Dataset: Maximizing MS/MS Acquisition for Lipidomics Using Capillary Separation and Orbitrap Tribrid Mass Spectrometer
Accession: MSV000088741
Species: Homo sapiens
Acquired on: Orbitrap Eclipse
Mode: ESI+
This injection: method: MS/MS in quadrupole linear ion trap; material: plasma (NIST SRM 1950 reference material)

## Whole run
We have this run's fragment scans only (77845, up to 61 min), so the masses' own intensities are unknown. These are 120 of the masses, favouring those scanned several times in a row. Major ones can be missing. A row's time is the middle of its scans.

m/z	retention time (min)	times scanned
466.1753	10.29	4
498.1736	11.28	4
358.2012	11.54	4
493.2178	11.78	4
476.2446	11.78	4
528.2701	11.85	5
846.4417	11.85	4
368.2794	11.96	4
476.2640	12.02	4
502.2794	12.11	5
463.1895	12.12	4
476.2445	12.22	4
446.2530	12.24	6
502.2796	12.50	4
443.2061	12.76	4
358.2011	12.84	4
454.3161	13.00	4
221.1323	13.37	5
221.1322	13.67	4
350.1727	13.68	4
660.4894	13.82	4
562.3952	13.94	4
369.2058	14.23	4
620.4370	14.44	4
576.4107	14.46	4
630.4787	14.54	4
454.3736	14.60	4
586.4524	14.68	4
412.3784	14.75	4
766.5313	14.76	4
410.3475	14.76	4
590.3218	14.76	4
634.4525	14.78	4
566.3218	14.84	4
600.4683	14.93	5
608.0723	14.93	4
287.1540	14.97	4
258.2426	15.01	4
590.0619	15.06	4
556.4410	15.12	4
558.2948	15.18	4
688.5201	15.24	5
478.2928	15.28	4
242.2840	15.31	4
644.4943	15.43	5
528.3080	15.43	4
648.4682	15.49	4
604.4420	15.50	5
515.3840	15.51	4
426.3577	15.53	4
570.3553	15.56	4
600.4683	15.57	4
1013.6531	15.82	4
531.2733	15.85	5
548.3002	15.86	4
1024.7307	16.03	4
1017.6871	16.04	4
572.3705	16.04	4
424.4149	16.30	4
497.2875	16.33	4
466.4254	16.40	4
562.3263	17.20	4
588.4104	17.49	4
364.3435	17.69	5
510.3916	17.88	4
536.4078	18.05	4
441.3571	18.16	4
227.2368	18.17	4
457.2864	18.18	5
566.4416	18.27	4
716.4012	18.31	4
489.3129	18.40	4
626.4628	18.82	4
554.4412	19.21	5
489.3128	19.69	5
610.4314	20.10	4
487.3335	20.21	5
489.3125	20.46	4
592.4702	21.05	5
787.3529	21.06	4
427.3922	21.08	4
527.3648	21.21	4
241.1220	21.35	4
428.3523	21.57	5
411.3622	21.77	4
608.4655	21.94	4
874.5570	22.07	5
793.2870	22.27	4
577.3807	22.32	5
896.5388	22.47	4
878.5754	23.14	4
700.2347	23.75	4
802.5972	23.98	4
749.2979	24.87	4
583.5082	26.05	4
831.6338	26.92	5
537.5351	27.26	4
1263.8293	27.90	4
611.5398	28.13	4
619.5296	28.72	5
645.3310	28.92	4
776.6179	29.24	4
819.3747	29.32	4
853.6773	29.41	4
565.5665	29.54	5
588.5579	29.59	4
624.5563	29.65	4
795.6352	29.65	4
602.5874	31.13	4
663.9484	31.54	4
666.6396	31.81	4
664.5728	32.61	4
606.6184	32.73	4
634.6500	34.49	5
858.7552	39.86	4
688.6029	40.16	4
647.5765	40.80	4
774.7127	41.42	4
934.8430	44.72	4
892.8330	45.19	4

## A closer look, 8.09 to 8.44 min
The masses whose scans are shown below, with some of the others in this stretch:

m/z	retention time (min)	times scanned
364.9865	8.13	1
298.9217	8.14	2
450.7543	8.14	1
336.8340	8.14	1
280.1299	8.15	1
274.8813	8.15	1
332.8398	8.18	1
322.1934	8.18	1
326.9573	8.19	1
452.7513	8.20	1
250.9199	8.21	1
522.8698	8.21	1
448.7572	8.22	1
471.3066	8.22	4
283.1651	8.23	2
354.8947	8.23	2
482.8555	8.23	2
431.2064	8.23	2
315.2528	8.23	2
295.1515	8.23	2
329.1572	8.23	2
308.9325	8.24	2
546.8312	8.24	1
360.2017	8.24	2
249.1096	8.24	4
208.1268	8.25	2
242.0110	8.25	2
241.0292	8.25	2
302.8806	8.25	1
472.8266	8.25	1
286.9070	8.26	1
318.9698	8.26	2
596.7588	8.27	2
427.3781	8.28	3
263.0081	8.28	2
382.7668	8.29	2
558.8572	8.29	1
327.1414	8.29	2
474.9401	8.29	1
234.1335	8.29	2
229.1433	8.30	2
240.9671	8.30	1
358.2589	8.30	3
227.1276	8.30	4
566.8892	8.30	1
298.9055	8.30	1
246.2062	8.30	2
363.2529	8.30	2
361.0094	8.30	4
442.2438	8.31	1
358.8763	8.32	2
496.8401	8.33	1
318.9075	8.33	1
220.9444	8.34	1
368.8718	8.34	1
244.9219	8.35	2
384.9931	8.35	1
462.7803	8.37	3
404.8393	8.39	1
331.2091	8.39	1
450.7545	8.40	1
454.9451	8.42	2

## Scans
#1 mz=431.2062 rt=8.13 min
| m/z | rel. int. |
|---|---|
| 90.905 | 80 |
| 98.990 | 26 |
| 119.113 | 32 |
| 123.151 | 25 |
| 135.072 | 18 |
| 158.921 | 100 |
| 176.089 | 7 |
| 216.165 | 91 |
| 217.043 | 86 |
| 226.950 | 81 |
Tentative composition C24H31O7+. Some main peaks are unassigned, so the spectrum may be mixed.

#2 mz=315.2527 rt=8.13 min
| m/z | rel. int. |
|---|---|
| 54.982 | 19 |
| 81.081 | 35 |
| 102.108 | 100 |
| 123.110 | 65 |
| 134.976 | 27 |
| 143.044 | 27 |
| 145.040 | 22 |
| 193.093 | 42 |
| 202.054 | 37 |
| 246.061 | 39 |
Tentative composition C18H35O4+. Some main peaks are unassigned, so the spectrum may be mixed.

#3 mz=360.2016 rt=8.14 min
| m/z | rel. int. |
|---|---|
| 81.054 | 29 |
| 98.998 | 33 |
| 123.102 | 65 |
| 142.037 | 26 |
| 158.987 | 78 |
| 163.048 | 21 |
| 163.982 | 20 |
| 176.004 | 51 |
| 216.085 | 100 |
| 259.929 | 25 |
Ion formula C17H30NO7+; adduct and structure open. This scan alone may not settle the call.

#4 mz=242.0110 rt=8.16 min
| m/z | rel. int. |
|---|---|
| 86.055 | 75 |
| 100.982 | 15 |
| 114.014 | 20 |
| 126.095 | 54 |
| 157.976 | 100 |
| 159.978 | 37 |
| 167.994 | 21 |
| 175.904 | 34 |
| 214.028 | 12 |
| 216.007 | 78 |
Unknown.

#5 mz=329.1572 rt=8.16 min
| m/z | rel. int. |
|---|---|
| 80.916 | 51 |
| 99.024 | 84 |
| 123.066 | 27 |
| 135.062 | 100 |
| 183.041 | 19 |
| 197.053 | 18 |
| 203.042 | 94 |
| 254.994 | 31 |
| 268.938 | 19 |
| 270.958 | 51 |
Unassigned.

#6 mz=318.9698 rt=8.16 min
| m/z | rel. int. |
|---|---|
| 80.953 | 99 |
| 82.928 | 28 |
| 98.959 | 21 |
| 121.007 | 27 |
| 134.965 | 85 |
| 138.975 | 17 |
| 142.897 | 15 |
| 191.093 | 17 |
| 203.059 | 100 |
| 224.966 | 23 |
Reads as inorganic or metal-containing ion. Confidence 0.65.

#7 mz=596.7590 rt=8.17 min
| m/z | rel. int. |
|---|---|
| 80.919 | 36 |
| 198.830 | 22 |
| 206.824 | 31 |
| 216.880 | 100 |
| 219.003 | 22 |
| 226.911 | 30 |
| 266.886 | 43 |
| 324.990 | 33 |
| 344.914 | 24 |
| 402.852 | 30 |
Reads as inorganic or metal-containing ion. Confidence 0.65.

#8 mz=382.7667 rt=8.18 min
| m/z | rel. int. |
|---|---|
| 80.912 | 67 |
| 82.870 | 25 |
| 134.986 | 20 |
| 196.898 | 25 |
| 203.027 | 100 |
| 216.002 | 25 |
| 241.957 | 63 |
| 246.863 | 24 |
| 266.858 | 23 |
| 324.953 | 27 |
Reads as inorganic or metal-containing ion. Confidence 0.65.

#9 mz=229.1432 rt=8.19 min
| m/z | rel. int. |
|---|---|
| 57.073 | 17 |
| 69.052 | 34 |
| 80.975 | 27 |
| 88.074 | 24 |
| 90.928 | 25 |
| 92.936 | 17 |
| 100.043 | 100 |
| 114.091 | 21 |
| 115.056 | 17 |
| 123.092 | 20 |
Unassigned.

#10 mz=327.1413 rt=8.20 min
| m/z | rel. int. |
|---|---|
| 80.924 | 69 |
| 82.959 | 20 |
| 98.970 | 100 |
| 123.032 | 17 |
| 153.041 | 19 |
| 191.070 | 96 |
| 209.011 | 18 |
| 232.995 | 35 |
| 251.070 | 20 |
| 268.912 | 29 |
Unassigned.

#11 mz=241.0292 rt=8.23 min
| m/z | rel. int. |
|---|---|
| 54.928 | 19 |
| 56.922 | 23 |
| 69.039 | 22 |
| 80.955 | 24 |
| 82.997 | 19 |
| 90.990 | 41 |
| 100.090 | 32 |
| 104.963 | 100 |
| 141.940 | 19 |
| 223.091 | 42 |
Tentative composition C12H10NaO2S+. Another ion of the same compound would help confirm this. Some main peaks are unassigned, so the spectrum may be mixed.

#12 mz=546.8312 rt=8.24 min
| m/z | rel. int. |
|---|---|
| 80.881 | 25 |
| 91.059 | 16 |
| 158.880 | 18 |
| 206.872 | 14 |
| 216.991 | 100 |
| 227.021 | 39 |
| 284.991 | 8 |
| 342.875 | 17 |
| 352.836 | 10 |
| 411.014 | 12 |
Reads as inorganic or metal-containing ion. This scan alone may not settle the call. Confidence 0.77.

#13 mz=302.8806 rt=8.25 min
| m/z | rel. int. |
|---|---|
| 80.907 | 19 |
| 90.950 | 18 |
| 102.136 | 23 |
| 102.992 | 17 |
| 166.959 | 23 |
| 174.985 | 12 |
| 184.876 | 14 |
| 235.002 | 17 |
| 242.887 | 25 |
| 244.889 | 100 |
Reads as inorganic or metal-containing ion. Confidence 0.65.

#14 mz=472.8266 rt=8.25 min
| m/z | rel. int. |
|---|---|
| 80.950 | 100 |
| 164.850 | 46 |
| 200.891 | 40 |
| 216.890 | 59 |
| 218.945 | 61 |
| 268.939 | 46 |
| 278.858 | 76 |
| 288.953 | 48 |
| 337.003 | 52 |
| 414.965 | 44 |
Reads as inorganic or metal-containing ion. Confidence 0.65.

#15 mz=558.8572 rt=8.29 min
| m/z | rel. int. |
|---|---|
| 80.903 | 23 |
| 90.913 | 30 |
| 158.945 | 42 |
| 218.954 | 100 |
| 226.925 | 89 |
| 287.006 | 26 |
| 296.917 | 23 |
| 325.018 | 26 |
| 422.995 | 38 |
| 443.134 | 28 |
Reads as inorganic or metal-containing ion. Confidence 0.65.

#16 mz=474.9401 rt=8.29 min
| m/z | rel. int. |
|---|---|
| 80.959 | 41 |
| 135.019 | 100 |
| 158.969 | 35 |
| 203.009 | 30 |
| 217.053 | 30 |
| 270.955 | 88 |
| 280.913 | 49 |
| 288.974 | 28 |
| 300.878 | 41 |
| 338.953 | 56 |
Reads as inorganic or metal-containing ion. Confidence 0.65.

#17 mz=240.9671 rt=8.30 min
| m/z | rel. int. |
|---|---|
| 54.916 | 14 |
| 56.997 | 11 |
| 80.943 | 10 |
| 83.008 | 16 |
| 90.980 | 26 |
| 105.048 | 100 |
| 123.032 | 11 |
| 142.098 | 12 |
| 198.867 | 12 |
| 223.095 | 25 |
Probably not a sample metabolite as such: salt cluster ion, C4H3O4F3Na3+. This scan alone may not settle the call. Confidence 0.95.

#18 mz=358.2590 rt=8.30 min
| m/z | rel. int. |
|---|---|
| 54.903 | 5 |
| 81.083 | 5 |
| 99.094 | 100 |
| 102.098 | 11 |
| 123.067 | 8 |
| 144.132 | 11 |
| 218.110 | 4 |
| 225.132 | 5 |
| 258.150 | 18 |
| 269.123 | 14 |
Tentative composition C19H36NO5+. This scan alone may not settle the call. Some main peaks are unassigned, so the spectrum may be mixed.

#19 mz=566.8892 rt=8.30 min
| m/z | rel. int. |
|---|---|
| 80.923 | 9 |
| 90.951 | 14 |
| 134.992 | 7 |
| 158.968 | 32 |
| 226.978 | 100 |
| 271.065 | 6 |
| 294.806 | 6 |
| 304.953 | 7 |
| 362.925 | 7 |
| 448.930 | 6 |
Reads as salt cluster ion. Confidence 0.65.

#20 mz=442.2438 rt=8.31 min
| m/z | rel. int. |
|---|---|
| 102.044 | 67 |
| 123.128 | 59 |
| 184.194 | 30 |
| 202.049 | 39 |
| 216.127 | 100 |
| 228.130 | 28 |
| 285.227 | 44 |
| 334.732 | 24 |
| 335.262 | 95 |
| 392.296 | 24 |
Tentative composition C22H36NO8+. Another ion of the same compound would help confirm this. Some main peaks are unassigned, so the spectrum may be mixed.

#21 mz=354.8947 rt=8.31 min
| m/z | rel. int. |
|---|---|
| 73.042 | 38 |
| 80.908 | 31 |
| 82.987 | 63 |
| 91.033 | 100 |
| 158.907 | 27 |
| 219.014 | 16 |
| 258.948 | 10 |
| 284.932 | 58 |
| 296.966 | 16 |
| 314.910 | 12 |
Reads as inorganic or metal-containing ion. Confidence 0.65.

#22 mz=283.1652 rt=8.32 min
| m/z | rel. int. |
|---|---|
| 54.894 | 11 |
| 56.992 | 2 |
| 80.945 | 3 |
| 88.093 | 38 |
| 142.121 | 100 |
Tentative composition C14H23N2O4+. This scan alone may not settle the call. Some main peaks are unassigned, so the spectrum may be mixed.

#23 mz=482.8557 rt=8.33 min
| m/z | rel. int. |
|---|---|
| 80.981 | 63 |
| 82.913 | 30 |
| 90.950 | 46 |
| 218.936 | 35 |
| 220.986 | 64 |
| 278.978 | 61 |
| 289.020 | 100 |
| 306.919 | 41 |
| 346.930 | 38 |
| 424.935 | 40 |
Reads as inorganic or metal-containing ion. Confidence 0.65.

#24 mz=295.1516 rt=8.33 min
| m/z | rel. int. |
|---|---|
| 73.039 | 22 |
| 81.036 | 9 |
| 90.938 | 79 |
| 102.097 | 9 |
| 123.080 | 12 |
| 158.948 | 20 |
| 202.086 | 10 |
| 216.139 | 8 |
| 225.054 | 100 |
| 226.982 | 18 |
Not annotated.

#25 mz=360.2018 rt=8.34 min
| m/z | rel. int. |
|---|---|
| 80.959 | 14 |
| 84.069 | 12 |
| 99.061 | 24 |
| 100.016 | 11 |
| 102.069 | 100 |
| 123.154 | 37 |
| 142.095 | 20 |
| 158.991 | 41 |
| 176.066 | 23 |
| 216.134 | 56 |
Ion formula C17H30NO7+; adduct and structure open. This scan alone may not settle the call. Some main peaks are unassigned, so the spectrum may be mixed.

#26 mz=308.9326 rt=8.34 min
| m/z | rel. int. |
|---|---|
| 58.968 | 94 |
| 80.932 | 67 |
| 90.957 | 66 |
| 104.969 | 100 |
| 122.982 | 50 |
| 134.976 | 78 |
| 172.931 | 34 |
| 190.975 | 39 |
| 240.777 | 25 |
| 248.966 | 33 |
Reads as inorganic or metal-containing ion. Confidence 0.65.

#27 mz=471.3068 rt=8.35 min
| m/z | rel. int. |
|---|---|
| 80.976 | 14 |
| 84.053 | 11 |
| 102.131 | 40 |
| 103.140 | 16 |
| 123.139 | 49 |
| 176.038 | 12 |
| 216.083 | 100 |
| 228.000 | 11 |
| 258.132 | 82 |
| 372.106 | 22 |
Not annotated.

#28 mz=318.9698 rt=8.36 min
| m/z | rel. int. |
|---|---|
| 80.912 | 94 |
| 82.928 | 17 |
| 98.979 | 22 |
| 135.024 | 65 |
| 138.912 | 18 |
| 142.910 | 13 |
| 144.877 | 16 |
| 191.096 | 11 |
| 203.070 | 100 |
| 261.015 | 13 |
Reads as inorganic or metal-containing ion. This scan alone may not settle the call. Confidence 0.78.

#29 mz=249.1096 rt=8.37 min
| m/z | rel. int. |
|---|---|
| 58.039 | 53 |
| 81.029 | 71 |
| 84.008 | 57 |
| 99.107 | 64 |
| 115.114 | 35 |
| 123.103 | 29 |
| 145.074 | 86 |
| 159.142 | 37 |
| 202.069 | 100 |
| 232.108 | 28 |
Tentative composition C12H18NaO4+. This scan alone may not settle the call. Some main peaks are unassigned, so the spectrum may be mixed.

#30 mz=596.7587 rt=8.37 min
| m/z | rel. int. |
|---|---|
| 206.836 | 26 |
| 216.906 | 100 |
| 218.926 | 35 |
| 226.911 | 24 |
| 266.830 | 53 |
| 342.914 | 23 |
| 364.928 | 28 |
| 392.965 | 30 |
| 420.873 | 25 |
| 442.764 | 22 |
Reads as inorganic or metal-containing ion. Confidence 0.65.

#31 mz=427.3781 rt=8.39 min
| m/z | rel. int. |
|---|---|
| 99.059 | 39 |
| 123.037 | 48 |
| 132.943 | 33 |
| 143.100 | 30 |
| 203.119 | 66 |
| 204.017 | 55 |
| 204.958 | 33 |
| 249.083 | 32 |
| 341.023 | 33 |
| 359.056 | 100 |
Ion formula C26H51O4+; adduct and structure open. This scan alone may not settle the call. Some main peaks are unassigned, so the spectrum may be mixed.

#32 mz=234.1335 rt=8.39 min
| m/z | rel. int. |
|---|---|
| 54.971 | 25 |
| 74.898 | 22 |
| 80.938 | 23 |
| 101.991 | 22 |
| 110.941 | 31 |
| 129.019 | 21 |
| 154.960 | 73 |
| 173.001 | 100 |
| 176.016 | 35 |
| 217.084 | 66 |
Tentative composition C10H20NO5+. Some main peaks are unassigned, so the spectrum may be mixed.

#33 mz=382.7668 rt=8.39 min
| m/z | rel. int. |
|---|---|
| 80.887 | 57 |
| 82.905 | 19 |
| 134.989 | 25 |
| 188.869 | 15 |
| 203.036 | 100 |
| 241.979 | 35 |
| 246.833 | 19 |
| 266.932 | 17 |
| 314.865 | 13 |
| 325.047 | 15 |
Reads as inorganic or metal-containing ion. Confidence 0.65.

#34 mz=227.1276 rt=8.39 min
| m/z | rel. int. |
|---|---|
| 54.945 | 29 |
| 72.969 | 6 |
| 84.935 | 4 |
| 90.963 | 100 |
Tentative composition C12H19O4+. Another ion of the same compound would help confirm this. Some main peaks are unassigned, so the spectrum may be mixed.

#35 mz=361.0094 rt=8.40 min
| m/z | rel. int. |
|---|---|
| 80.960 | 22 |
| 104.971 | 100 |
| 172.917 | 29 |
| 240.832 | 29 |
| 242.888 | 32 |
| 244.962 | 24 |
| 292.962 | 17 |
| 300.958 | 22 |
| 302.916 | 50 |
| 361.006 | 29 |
Reads as inorganic or metal-containing ion. Confidence 0.65.

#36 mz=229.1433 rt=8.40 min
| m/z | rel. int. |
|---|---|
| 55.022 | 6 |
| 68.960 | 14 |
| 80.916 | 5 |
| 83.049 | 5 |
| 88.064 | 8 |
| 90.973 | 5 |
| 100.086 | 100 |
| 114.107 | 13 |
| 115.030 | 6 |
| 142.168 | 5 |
Unassigned.

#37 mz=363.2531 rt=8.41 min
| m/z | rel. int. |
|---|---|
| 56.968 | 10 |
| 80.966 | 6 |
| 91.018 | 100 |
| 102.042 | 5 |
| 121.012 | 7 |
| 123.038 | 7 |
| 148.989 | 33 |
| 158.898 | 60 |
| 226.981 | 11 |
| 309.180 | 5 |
Ion formula C22H35O4+; adduct and structure open.

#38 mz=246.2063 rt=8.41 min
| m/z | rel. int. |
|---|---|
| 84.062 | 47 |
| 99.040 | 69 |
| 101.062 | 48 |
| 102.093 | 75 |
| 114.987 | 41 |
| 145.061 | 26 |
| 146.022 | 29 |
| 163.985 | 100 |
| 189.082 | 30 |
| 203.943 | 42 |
Tentative composition C13H28NO3+. Some main peaks are unassigned, so the spectrum may be mixed.

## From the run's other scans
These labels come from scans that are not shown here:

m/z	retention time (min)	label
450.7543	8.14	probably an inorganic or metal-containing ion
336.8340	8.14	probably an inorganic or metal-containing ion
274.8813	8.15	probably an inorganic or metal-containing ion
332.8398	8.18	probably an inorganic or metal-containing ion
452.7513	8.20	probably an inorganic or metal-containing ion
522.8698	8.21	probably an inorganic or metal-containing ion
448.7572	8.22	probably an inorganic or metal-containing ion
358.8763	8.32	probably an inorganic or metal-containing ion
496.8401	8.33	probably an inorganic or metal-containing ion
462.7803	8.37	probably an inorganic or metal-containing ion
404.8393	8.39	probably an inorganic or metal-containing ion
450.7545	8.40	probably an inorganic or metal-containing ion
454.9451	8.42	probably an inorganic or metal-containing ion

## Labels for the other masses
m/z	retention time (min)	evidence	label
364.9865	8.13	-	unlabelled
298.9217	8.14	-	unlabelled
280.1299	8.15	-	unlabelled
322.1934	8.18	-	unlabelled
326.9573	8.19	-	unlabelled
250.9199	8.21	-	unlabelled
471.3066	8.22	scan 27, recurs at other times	unlabelled (perhaps background, or a peak's tail)
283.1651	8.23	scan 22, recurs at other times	tentatively C14H23N2O4+ (the spectrum may be mixed) (perhaps background, or a peak's tail)
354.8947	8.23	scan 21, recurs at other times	probably an inorganic or metal-containing ion (perhaps background, or a peak's tail)
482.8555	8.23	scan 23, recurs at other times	probably an inorganic or metal-containing ion (perhaps background, or a peak's tail)
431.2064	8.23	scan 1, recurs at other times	tentatively C24H31O7+ (the spectrum may be mixed) (perhaps background, or a peak's tail)
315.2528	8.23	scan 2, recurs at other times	tentatively C18H35O4+ (the spectrum may be mixed) (perhaps background, or a peak's tail)
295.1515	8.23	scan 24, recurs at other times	unlabelled (perhaps background, or a peak's tail)
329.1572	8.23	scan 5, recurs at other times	unlabelled (perhaps background, or a peak's tail)
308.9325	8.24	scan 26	probably an inorganic or metal-containing ion
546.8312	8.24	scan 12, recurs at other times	probably an inorganic or metal-containing ion (perhaps background, or a peak's tail)
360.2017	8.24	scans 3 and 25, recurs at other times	probably C17H30NO7+ (perhaps background, or a peak's tail)
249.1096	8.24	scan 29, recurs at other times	tentatively C12H18NaO4+ (the spectrum may be mixed) (perhaps background, or a peak's tail)
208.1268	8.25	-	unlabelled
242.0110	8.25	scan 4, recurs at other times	unlabelled (perhaps background, or a peak's tail)
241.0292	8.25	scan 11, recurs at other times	tentatively C12H10NaO2S+ (the spectrum may be mixed) (perhaps background, or a peak's tail)
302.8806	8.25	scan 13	probably an inorganic or metal-containing ion
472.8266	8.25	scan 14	probably an inorganic or metal-containing ion
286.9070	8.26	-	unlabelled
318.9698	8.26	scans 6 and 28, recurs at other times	probably an inorganic or metal-containing ion (perhaps background, or a peak's tail)
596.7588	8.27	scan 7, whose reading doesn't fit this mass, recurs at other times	unlabelled (perhaps background, or a peak's tail)
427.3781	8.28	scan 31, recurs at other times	probably C26H51O4+ (the spectrum may be mixed) (perhaps background, or a peak's tail)
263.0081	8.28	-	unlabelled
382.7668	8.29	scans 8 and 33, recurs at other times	probably an inorganic or metal-containing ion (perhaps background, or a peak's tail)
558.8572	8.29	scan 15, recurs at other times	probably an inorganic or metal-containing ion (perhaps background, or a peak's tail)
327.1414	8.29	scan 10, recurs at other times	unlabelled (perhaps background, or a peak's tail)
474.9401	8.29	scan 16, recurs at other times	probably an inorganic or metal-containing ion (perhaps background, or a peak's tail)
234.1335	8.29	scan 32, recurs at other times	tentatively C10H20NO5+ (the spectrum may be mixed) (perhaps background, or a peak's tail)
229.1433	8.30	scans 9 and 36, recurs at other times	unlabelled (perhaps background, or a peak's tail)
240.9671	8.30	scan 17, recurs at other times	probably a salt cluster ion (perhaps background, or a peak's tail)
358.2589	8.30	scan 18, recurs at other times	tentatively C19H36NO5+ (the spectrum may be mixed) (perhaps background, or a peak's tail)
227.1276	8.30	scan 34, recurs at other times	tentatively C12H19O4+ (the spectrum may be mixed) (perhaps background, or a peak's tail)
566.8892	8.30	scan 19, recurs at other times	probably a salt cluster ion (perhaps background, or a peak's tail)
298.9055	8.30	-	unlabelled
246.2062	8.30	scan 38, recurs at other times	tentatively C13H28NO3+ (the spectrum may be mixed) (perhaps background, or a peak's tail)
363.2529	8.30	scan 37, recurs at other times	probably C22H35O4+ (perhaps background, or a peak's tail)
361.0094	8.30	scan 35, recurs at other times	probably an inorganic or metal-containing ion (perhaps background, or a peak's tail)
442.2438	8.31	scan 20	tentatively C22H36NO8+ (the spectrum may be mixed)
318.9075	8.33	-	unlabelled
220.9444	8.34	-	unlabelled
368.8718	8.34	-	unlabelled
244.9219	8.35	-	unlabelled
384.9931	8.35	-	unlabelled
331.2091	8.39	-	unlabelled